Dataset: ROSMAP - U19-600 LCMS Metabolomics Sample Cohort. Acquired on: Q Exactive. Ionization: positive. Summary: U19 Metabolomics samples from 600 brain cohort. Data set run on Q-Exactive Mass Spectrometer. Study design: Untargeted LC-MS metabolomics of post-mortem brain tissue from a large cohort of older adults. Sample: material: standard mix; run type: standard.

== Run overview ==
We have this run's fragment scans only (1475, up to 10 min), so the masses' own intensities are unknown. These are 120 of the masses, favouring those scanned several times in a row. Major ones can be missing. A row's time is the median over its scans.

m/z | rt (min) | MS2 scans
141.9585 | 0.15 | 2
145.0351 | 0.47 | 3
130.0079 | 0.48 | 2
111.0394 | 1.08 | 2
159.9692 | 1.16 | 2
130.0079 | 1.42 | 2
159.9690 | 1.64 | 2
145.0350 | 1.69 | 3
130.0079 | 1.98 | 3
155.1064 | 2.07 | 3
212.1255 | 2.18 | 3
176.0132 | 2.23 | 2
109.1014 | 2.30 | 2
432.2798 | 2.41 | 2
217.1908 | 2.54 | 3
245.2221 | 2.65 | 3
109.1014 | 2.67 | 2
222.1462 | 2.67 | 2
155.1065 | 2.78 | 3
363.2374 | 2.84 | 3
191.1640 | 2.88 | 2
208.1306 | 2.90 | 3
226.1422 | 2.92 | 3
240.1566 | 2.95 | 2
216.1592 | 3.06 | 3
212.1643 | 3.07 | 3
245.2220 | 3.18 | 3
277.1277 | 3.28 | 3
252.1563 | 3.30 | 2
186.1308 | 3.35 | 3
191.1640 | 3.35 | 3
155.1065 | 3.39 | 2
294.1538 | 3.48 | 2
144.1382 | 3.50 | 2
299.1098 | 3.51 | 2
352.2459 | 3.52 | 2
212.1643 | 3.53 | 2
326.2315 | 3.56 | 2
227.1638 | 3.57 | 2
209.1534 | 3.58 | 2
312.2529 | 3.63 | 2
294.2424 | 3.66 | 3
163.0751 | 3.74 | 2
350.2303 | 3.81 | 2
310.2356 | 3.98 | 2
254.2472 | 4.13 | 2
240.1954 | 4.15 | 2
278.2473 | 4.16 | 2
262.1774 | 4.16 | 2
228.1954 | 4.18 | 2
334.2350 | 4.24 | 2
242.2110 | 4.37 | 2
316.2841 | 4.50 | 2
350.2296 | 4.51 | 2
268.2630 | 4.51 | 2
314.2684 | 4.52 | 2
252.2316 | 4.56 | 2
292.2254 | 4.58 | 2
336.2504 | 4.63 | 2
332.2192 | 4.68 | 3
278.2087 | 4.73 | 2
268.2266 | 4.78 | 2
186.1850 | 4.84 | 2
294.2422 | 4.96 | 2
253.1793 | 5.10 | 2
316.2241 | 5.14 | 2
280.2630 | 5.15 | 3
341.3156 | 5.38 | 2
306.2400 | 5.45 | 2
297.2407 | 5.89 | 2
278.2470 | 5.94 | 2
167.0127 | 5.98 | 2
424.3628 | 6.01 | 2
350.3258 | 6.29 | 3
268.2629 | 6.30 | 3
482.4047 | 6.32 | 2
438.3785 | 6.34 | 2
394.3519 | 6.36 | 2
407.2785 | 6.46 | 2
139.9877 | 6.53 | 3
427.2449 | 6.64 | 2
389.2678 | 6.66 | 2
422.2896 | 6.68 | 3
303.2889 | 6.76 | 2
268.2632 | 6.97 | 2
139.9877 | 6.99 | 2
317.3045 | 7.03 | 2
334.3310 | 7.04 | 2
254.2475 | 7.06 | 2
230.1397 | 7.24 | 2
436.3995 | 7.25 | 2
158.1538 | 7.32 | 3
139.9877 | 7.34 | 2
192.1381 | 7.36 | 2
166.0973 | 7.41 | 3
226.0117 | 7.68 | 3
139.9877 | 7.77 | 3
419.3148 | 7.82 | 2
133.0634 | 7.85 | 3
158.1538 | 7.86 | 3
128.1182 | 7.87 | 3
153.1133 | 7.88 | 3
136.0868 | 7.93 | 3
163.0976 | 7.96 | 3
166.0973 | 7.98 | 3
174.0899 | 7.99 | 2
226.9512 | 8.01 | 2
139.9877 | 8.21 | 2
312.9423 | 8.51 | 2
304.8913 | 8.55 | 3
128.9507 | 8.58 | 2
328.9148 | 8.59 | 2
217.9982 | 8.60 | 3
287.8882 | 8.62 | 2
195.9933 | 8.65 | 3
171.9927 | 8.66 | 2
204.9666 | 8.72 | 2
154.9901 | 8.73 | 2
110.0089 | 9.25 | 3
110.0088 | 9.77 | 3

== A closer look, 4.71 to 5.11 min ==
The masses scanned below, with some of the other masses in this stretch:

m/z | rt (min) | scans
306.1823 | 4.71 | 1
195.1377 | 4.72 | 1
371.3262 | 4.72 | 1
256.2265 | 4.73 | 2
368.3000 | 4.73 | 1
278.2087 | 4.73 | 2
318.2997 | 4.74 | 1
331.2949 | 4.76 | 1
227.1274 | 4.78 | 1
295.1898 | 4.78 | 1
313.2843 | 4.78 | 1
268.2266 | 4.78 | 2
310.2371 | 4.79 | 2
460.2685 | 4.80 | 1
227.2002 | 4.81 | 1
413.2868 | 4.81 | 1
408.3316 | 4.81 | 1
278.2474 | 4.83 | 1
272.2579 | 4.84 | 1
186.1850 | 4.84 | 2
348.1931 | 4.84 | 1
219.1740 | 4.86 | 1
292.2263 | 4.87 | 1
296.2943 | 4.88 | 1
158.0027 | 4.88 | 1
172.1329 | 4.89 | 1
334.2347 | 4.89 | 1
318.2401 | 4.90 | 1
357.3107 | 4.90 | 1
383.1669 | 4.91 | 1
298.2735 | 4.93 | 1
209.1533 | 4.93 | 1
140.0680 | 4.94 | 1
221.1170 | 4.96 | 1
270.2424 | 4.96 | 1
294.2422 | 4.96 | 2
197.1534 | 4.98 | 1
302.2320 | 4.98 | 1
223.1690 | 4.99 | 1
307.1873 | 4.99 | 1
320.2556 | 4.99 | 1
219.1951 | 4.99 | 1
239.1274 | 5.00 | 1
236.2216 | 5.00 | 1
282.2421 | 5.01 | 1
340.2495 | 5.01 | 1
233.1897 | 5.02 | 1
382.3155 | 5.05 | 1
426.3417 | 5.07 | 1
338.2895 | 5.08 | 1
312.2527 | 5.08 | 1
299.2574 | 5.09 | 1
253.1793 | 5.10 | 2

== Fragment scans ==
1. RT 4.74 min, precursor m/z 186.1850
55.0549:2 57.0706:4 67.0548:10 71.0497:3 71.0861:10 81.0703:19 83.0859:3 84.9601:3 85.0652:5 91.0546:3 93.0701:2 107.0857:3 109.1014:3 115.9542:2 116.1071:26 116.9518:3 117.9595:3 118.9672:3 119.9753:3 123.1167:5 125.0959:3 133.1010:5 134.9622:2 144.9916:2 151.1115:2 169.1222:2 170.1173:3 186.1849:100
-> Ion C11H24NO+, likely [M+H]+ of C11H23NO; structure open. Confidence 0.79.
Assigned peaks: m/z 55.0549 C4H7+ loss of C7H17NO; m/z 57.0706 C4H9+ loss of C7H15NO; m/z 67.0548 C5H7+; m/z 71.0497 C4H7O+ loss of C7H17N; m/z 71.0861 C5H11+ loss of C6H13NO; m/z 81.0703 C6H9+; m/z 83.0859 C6H11+ loss of C5H13NO; m/z 85.0652 C5H9O+ loss of C6H15N; m/z 93.0701 C7H9+; m/z 109.1014 C8H13+; m/z 116.1071 C6H14NO+ loss of C5H10; m/z 123.1167 C9H15+; m/z 186.1849 C11H24NO+ (precursor)

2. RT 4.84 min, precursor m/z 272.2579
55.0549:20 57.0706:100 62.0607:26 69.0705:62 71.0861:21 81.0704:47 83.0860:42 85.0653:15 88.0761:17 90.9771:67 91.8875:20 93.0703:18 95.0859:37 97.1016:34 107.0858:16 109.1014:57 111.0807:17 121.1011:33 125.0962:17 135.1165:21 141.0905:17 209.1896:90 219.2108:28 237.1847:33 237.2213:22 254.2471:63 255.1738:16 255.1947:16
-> Composition C16H34NO2+; not identified further. Confidence 1.00.
Assigned peaks: m/z 55.0549 C4H7+; m/z 57.0706 C4H9+; m/z 69.0705 C5H9+; m/z 71.0861 C5H11+; m/z 81.0704 C6H9+; m/z 83.0860 C6H11+ loss of C10H23NO2; m/z 85.0653 C5H9O+ loss of C11H25NO; m/z 93.0703 C7H9+; m/z 95.0859 C7H11+; m/z 97.1016 C7H13+ loss of C9H21NO2; m/z 107.0858 C8H11+; m/z 109.1014 C8H13+; m/z 111.0807 C7H11O+; m/z 121.1011 C9H13+; m/z 125.0962 C8H13O+; m/z 135.1165 C10H15+; m/z 141.0905 C8H13O2+; m/z 209.1896 C14H25O+; m/z 219.2108 C16H27+ loss of 2 H2O + NH3; m/z 237.2213 C16H29O+ loss of H2O + NH3

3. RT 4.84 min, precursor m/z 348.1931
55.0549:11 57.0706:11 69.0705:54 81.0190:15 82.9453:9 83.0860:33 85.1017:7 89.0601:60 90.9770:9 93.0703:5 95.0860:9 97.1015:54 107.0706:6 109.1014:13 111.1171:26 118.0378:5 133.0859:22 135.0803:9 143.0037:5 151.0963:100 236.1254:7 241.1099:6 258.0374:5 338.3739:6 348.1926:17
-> Best ion formula, uncertain: C18H31KNO3+. Another ion of the same compound would help confirm this. Confidence 0.74.
Assigned peaks: m/z 55.0549 C4H7+; m/z 57.0706 C4H9+; m/z 69.0705 C5H9+; m/z 83.0860 C6H11+; m/z 85.1017 C6H13+; m/z 93.0703 C7H9+; m/z 95.0860 C7H11+; m/z 97.1015 C7H13+; m/z 107.0706 C4H11O3+; m/z 109.1014 C8H13+; m/z 111.1171 C8H15+; m/z 135.0803 C9H11O+; m/z 348.1926 C18H31KNO3+ (precursor)

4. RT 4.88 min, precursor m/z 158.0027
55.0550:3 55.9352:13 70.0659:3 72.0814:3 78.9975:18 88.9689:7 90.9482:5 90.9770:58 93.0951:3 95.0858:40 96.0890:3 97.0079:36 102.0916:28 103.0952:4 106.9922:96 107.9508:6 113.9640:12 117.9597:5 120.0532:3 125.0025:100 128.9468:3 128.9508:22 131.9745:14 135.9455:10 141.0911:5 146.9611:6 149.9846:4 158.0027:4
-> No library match. Formula: undetermined.

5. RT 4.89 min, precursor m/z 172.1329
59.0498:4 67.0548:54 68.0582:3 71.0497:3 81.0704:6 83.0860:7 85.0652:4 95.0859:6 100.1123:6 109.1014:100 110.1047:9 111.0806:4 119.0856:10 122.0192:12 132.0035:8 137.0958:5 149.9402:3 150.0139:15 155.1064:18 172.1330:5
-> Ion C9H18NO2+, likely [M+NH4]+ of C9H14O2; structure open. Confidence 0.95.
Assigned peaks: m/z 67.0548 C5H7+ loss of C4H11NO2; m/z 81.0704 C6H9+ loss of C3H9NO2; m/z 83.0860 C6H11+ loss of C3H7NO2; m/z 95.0859 C7H11+ loss of C2H7NO2; m/z 109.1014 C8H13+ loss of CH5NO2; m/z 111.0806 C7H11O+ loss of C2H7NO; m/z 119.0856 C9H11+ loss of 2 H2O + NH3; m/z 137.0958 C9H13O+ loss of H2O + NH3; m/z 155.1064 C9H15O2+ loss of NH3; m/z 172.1330 C9H18NO2+ (precursor)

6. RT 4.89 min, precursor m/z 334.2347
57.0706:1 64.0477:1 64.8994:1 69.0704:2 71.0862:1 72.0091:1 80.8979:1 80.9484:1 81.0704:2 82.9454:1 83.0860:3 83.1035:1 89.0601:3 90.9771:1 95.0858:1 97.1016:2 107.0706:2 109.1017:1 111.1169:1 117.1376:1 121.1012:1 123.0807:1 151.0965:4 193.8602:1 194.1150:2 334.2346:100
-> Best ion formula, uncertain: C18H33NNaO3+. Confidence 0.61.
Assigned peaks: m/z 57.0706 C4H9+; m/z 69.0704 C5H9+; m/z 71.0862 C5H11+; m/z 81.0704 C6H9+; m/z 83.0860 C6H11+; m/z 95.0858 C7H11+; m/z 97.1016 C7H13+; m/z 107.0706 C4H11O3+; m/z 109.1017 C8H13+; m/z 111.1169 C8H15+; m/z 121.1012 C9H13+; m/z 123.0807 C8H11O+; m/z 194.1150 C9H17NNaO2+ loss of C9H16O; m/z 334.2346 C18H33NNaO3+ (precursor)

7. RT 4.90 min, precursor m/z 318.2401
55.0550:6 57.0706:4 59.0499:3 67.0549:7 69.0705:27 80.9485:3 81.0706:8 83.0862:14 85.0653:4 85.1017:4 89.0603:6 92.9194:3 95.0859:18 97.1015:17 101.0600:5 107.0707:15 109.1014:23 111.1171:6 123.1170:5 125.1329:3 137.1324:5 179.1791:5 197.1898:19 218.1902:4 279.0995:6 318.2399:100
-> Best ion formula, uncertain: C18H33NNaO2+. Another ion of the same compound would help confirm this. Confidence 0.89.
Assigned peaks: m/z 55.0550 C4H7+; m/z 57.0706 C4H9+; m/z 59.0499 C3H7O+; m/z 67.0549 C5H7+; m/z 69.0705 C5H9+; m/z 81.0706 C6H9+; m/z 83.0862 C6H11+; m/z 85.0653 C5H9O+; m/z 85.1017 C6H13+; m/z 95.0859 C7H11+; m/z 97.1015 C7H13+; m/z 101.0600 C5H9O2+; m/z 109.1014 C8H13+; m/z 111.1171 C8H15+; m/z 123.1170 C9H15+ loss of C9H18NNaO2; m/z 125.1329 C9H17+ loss of C9H16NNaO2; m/z 137.1324 C10H17+ loss of C8H16NNaO2; m/z 179.1791 C13H23+ loss of C5H10NNaO2; m/z 197.1898 C13H25O+ loss of C5H8NNaO; m/z 218.1902 C15H24N+; m/z 318.2399 C18H33NNaO2+ (precursor)

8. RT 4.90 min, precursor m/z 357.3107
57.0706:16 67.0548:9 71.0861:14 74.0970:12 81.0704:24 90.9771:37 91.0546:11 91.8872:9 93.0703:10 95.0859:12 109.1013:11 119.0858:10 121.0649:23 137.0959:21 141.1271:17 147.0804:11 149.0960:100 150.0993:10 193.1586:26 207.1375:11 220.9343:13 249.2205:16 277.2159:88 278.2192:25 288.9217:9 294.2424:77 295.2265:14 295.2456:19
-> Best ion formula, uncertain: C20H41N2O3+. Another ion of the same compound would help confirm this. Confidence 0.70.
Assigned peaks: m/z 57.0706 C4H9+; m/z 67.0548 C5H7+; m/z 71.0861 C5H11+; m/z 74.0970 C4H12N+; m/z 81.0704 C6H9+; m/z 91.0546 C7H7+; m/z 93.0703 C7H9+; m/z 95.0859 C7H11+; m/z 109.1013 C8H13+; m/z 119.0858 C9H11+; m/z 121.0649 C8H9O+; m/z 137.0959 C9H13O+; m/z 141.1271 C9H17O+; m/z 147.0804 C10H11O+; m/z 149.0960 C10H13O+; m/z 193.1586 C13H21O+; m/z 294.2424 C18H32NO2+

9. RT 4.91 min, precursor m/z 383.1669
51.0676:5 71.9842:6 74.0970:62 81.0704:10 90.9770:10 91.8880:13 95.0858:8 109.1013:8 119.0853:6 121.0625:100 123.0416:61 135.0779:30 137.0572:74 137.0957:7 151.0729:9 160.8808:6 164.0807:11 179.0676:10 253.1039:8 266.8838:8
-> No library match. Formula: undetermined. Fragments with one fitting formula: 119.0853 C9H11+, 109.1013 C8H13+, 95.0858 C7H11+, 81.0704 C6H9+, 74.0970 C4H12N+.

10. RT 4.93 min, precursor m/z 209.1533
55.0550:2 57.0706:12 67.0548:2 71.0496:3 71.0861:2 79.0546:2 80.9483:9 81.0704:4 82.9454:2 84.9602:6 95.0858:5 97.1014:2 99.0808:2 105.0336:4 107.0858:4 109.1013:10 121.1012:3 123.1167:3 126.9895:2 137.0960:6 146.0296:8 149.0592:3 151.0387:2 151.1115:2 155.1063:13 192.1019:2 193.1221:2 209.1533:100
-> Composition C13H21O2+; not identified further. Confidence 1.00.
Assigned peaks: m/z 55.0550 C4H7+ loss of C9H14O2; m/z 57.0706 C4H9+ loss of C9H12O2; m/z 67.0548 C5H7+ loss of C8H14O2; m/z 71.0496 C4H7O+ loss of C9H14O; m/z 71.0861 C5H11+ loss of C8H10O2; m/z 79.0546 C6H7+ loss of C7H14O2; m/z 81.0704 C6H9+ loss of C7H12O2; m/z 95.0858 C7H11+ loss of C6H10O2; m/z 97.1014 C7H13+ loss of C6H8O2; m/z 99.0808 C6H11O+ loss of C7H10O; m/z 105.0336 C7H5O+; m/z 107.0858 C8H11+ loss of C5H10O2; m/z 109.1013 C8H13+ loss of C5H8O2; m/z 121.1012 C9H13+ loss of C4H8O2; m/z 123.1167 C9H15+ loss of C4H6O2; m/z 137.0960 C9H13O+ loss of C4H8O; m/z 151.1115 C10H15O+ loss of C3H6O; m/z 155.1063 C9H15O2+ loss of C4H6; m/z 193.1221 C12H17O2+ loss of CH4; m/z 209.1533 C13H21O2+ (precursor)
Structure candidates for C13H20O2 [M+H]+, most likely first: CC(=O)C=CC12OC1(C)CCCC2(C)C, p=0.25; CC1CC2OC23C(C)(C)CC=CC3(C)O1, p=0.06; something else, p=0.69

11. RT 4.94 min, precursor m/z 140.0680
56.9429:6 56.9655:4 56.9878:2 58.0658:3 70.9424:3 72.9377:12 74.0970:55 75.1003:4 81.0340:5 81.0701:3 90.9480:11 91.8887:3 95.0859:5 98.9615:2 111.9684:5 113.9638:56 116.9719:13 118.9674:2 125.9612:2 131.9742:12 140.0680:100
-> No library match. Formula: undetermined.

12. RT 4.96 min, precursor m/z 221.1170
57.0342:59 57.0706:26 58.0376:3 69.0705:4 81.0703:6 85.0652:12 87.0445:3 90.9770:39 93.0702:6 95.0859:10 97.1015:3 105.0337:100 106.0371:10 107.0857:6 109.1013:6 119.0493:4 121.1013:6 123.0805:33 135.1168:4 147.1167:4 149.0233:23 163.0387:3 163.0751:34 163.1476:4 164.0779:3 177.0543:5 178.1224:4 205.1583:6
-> Best ion formula, uncertain: C13H17O3+. Another ion of the same compound would help confirm this. Confidence 0.88.
Assigned peaks: m/z 57.0342 C3H5O+ loss of C10H12O2; m/z 57.0706 C4H9+ loss of C9H8O3; m/z 81.0703 C6H9+ loss of C7H8O3; m/z 85.0652 C5H9O+ loss of C8H8O2; m/z 93.0702 C7H9+ loss of C6H8O3; m/z 95.0859 C7H11+ loss of C6H6O3; m/z 105.0337 C7H5O+ loss of C6H12O2; m/z 107.0857 C8H11+ loss of C5H6O3; m/z 109.1013 C8H13+ loss of C5H4O3; m/z 119.0493 C8H7O+ loss of C5H10O2; m/z 121.1013 C9H13+ loss of C4H4O3; m/z 123.0805 C8H11O+ loss of C5H6O2; m/z 135.1168 C10H15+ loss of C3H2O3; m/z 149.0233 C8H5O3+ loss of C5H12; m/z 163.0751 C10H11O2+ loss of C3H6O; m/z 177.0543 C10H9O3+ loss of C3H8

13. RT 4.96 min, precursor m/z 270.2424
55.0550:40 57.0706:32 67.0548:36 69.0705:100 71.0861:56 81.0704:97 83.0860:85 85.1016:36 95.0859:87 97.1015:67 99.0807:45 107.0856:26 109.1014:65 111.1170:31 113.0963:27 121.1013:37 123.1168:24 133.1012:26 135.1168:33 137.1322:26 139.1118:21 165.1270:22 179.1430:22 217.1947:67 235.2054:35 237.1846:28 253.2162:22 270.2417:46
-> Composition C16H32NO2+; not identified further. Confidence 0.99.
Assigned peaks: m/z 55.0550 C4H7+; m/z 57.0706 C4H9+; m/z 67.0548 C5H7+; m/z 69.0705 C5H9+; m/z 71.0861 C5H11+ loss of C11H21NO2; m/z 81.0704 C6H9+ loss of C10H23NO2; m/z 83.0860 C6H11+ loss of C10H21NO2; m/z 85.1016 C6H13+ loss of C10H19NO2; m/z 95.0859 C7H11+ loss of C9H21NO2; m/z 97.1015 C7H13+ loss of C9H19NO2; m/z 99.0807 C6H11O+ loss of C10H21NO; m/z 107.0856 C8H11+; m/z 109.1014 C8H13+ loss of C8H19NO2; m/z 111.1170 C8H15+ loss of C8H17NO2; m/z 113.0963 C7H13O+ loss of C9H19NO; m/z 121.1013 C9H13+; m/z 123.1168 C9H15+ loss of C7H17NO2; m/z 133.1012 C10H13+; m/z 135.1168 C10H15+; m/z 137.1322 C10H17+ loss of C6H15NO2; m/z 139.1118 C9H15O+ loss of C7H17NO; m/z 217.1947 C16H25+ loss of 2 H2O + NH3; m/z 235.2054 C16H27O+ loss of H2O + NH3; m/z 253.2162 C16H29O2+ loss of NH3; m/z 270.2417 C16H32NO2+ (precursor)

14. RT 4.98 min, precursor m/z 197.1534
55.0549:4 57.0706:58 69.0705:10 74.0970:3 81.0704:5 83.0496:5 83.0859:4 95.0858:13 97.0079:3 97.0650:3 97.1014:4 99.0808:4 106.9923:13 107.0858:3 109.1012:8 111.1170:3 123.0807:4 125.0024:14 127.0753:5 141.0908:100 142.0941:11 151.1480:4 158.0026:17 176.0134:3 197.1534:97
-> Ion C12H21O2+, likely [M+H]+ of C12H20O2; structure open. Confidence 0.95.
Assigned peaks: m/z 55.0549 C4H7+ loss of C8H14O2; m/z 57.0706 C4H9+ loss of C8H12O2; m/z 69.0705 C5H9+ loss of C7H12O2; m/z 81.0704 C6H9+ loss of C6H12O2; m/z 83.0496 C5H7O+ loss of C7H14O; m/z 83.0859 C6H11+ loss of C6H10O2; m/z 95.0858 C7H11+ loss of C5H10O2; m/z 97.1014 C7H13+ loss of C5H8O2; m/z 99.0808 C6H11O+ loss of C6H10O; m/z 109.1012 C8H13+ loss of C4H8O2; m/z 127.0753 C7H11O2+ loss of C5H10; m/z 141.0908 C8H13O2+ loss of C4H8; m/z 151.1480 C11H19+ loss of CH2O2; m/z 197.1534 C12H21O2+ (precursor)

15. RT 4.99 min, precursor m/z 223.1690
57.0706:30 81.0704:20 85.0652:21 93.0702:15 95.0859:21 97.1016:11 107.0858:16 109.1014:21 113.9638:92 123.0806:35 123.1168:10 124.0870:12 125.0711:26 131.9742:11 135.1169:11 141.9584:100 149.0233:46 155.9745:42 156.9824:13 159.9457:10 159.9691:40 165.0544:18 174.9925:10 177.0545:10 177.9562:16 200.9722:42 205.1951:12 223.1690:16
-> Ion C14H23O2+, likely [M+H]+ of C14H22O2; structure open. Some main peaks are unassigned, so the spectrum may be mixed.

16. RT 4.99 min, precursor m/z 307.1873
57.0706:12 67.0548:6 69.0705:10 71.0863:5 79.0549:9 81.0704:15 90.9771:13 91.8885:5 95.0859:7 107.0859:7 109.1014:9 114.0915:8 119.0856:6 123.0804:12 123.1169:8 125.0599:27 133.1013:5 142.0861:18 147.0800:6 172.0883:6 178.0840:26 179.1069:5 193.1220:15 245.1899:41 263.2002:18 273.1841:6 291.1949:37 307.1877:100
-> Best ion formula, uncertain: C16H28NaO4+. Another ion of the same compound would help confirm this.

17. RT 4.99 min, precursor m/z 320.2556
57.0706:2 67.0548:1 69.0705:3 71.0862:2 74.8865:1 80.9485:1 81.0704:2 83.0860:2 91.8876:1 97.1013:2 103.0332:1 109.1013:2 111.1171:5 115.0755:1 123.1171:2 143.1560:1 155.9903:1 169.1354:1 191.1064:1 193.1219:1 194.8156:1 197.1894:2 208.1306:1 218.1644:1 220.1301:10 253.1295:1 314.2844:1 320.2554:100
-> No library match. Formula: undetermined. Fragments with one fitting formula: 123.1171 C9H15+, 115.0755 C6H11O2+, 111.1171 C8H15+, 109.1013 C8H13+, 97.1013 C7H13+, 83.0860 C6H11+, 81.0704 C6H9+, 71.0862 C5H11+, 69.0705 C5H9+, 67.0548 C5H7+.

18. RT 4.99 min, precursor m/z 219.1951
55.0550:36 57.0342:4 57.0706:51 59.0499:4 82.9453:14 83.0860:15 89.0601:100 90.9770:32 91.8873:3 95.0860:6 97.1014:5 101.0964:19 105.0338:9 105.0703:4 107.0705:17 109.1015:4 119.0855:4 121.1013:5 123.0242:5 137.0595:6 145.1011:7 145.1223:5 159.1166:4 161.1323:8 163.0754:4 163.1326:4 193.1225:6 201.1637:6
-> Tentatively 1-[2-(2-butoxyethoxy)ethoxy]butane, CCCCOCCOCCOCCCC (C12H26O3, [M+H]+). Confidence 0.67.
Assigned peaks: m/z 55.0550 C4H7+; m/z 57.0706 C4H9+ loss of C8H18O3; m/z 59.0499 C3H7O+ loss of C9H20O2; m/z 83.0860 C6H11+; m/z 95.0860 C7H11+; m/z 97.1014 C7H13+; m/z 101.0964 C6H13O+ loss of C6H14O2; m/z 107.0705 C4H11O3+ loss of C8H16; m/z 109.1015 C8H13+; m/z 121.1013 C9H13+; m/z 145.1223 C8H17O2+ loss of C4H10O; m/z 163.1326 C8H19O3+ loss of C4H8
Structure candidates for C12H26O3 [M+H]+, most likely first: 1-[2-(2-butoxyethoxy)ethoxy]butane, CCCCOCCOCCOCCCC, p=0.67; something else, p=0.33

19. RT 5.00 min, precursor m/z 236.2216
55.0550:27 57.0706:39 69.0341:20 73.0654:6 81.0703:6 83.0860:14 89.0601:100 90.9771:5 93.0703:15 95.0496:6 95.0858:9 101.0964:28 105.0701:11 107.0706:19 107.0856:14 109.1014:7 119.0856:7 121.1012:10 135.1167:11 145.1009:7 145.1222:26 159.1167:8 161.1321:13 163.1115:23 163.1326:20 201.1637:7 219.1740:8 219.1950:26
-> Comes out with scan 18, and the two masses fit one molecule, C12H26O3, as [M+H]+ there and [M+NH4]+ here. Likely 1-[2-(2-butoxyethoxy)ethoxy]butane, CCCCOCCOCCOCCCC (C12H26O3, [M+NH4]+). Confidence 0.73. Likely class: Organooxygen compounds.
Assigned peaks: m/z 55.0550 C4H7+; m/z 57.0706 C4H9+; m/z 69.0341 C4H5O+; m/z 73.0654 C4H9O+; m/z 81.0703 C6H9+; m/z 83.0860 C6H11+; m/z 93.0703 C7H9+; m/z 95.0858 C7H11+; m/z 101.0964 C6H13O+; m/z 107.0706 C4H11O3+ loss of C8H19N; m/z 107.0856 C8H11+; m/z 109.1014 C8H13+; m/z 121.1012 C9H13+; m/z 163.1326 C8H19O3+ loss of C4H11N; m/z 219.1950 C12H27O3+ loss of NH3
Structure candidates for C12H26O3 [M+NH4]+, most likely first: 1-[2-(2-butoxyethoxy)ethoxy]butane, CCCCOCCOCCOCCCC, p=0.73; something else, p=0.27

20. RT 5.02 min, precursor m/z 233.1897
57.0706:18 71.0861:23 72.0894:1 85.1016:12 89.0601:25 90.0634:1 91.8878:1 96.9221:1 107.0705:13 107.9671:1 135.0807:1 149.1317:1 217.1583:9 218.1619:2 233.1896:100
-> Best ion formula, uncertain: C16H25O+. Confidence 0.83.
Assigned peaks: m/z 57.0706 C4H9+ loss of C12H16O; m/z 71.0861 C5H11+ loss of C11H14O; m/z 85.1016 C6H13+ loss of C10H12O; m/z 217.1583 C15H21O+ loss of CH4; m/z 233.1896 C16H25O+ (precursor)
Structure candidates for C16H24O [M+H]+, most likely first: 1-(3,5-ditert-butylphenyl)ethanone, CC(=O)c1cc(C(C)(C)C)cc(C(C)(C)C)c1, p=0.10; something else, p=0.90

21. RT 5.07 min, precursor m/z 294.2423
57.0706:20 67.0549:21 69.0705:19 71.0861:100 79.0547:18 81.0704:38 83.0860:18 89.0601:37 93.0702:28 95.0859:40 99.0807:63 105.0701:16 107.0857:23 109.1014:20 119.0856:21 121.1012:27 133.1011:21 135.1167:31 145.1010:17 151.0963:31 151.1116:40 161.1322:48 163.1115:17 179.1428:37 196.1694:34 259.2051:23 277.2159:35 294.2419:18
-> A weak lead: FA 18:3;O amide, C18H31NO2, [M+H]+. Confidence 0.51.
Assigned peaks: m/z 57.0706 C4H9+; m/z 67.0549 C5H7+; m/z 69.0705 C5H9+; m/z 71.0861 C5H11+; m/z 79.0547 C6H7+; m/z 81.0704 C6H9+; m/z 83.0860 C6H11+; m/z 93.0702 C7H9+; m/z 95.0859 C7H11+ loss of C11H21NO2; m/z 99.0807 C6H11O+ loss of C12H21NO; m/z 105.0701 C8H9+ loss of C10H23NO2; m/z 107.0857 C8H11+ loss of C10H21NO2; m/z 109.1014 C8H13+ loss of C10H19NO2; m/z 119.0856 C9H11+ loss of C9H21NO2; m/z 121.1012 C9H13+ loss of C9H19NO2; m/z 133.1011 C10H13+ loss of C8H19NO2; m/z 135.1167 C10H15+ loss of C8H17NO2; m/z 145.1010 C11H13+; m/z 151.1116 C10H15O+ loss of C8H17NO; m/z 161.1322 C12H17+ loss of C6H15NO2; m/z 163.1115 C11H15O+ loss of C7H17NO; m/z 179.1428 C12H19O+ loss of C6H13NO; m/z 196.1694 C12H22NO+ loss of C6H10O; m/z 259.2051 C18H27O+ loss of H2O + NH3; m/z 277.2159 C18H29O2+ loss of NH3; m/z 294.2419 C18H32NO2+ (precursor)

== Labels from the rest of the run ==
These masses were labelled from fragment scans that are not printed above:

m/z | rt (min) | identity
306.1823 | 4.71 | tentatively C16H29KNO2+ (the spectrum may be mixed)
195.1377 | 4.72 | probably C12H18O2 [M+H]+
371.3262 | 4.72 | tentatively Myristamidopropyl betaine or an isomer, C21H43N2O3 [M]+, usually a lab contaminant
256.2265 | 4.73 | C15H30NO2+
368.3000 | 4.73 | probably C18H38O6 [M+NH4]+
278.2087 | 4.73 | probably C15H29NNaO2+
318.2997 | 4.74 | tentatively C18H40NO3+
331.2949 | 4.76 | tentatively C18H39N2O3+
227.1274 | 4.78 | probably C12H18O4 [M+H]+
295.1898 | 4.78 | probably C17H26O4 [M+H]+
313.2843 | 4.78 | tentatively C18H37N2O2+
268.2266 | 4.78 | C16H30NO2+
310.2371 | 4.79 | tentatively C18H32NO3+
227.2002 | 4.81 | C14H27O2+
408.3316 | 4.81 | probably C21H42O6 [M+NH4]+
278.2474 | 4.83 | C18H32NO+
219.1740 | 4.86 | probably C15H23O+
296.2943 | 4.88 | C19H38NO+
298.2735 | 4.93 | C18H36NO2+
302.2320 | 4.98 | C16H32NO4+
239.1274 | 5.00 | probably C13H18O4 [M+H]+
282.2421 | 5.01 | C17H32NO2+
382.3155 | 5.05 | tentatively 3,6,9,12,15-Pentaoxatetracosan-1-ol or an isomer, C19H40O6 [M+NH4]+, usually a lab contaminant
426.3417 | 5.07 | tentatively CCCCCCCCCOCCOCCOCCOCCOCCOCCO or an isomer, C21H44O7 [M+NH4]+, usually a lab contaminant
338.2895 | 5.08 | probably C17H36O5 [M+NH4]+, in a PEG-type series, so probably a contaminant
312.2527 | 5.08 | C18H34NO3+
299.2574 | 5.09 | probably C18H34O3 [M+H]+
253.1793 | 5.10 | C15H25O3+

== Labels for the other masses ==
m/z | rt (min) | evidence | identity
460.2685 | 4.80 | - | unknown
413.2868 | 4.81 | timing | probably [M+Na]+ of the molecule that gives 408.3316 (C21H42O6)
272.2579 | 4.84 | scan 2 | C16H34NO2+
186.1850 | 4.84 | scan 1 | probably C11H23NO [M+H]+
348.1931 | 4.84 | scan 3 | tentatively C18H31KNO3+
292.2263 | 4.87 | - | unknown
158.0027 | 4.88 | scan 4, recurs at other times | unknown (perhaps background, or a peak's tail)
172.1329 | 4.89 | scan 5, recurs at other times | probably C9H14O2 [M+NH4]+ (perhaps background, or a peak's tail)
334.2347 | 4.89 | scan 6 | tentatively C18H33NNaO3+
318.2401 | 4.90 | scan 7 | tentatively C18H33NNaO2+
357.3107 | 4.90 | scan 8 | tentatively C20H41N2O3+
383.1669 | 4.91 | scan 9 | unknown
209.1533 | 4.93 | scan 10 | C13H21O2+
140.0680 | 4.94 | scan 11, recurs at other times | unknown (perhaps background, or a peak's tail)
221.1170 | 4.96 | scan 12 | tentatively C13H17O3+
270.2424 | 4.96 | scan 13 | C16H32NO2+
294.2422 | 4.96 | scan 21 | tentatively FA 18:3;O amide, C18H31NO2 [M+H]+
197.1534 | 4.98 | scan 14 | probably C12H20O2 [M+H]+
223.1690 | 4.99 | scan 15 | probably C14H22O2 [M+H]+ (the spectrum may be mixed)
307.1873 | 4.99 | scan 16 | tentatively C16H28NaO4+
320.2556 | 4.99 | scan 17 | unknown
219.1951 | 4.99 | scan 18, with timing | probably [M+H]+ of the molecule that gives 236.2216 (likely 1-[2-(2-butoxyethoxy)ethoxy]butane), usually a lab contaminant
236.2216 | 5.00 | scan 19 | likely 1-[2-(2-butoxyethoxy)ethoxy]butane, C12H26O3 [M+NH4]+, usually a lab contaminant
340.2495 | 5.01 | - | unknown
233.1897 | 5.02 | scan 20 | tentatively C16H25O+

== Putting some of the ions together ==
- At 4.81 min, 2 masses probably come from one molecule, C21H42O6: 408.3316 [M+NH4]+ and 413.2868 [M+Na]+.
- At 5.00 min, 2 masses probably come from one molecule, likely 1-[2-(2-butoxyethoxy)ethoxy]butane (C12H26O3), usually a lab contaminant: 236.2216 [M+NH4]+ and 219.1951 [M+H]+.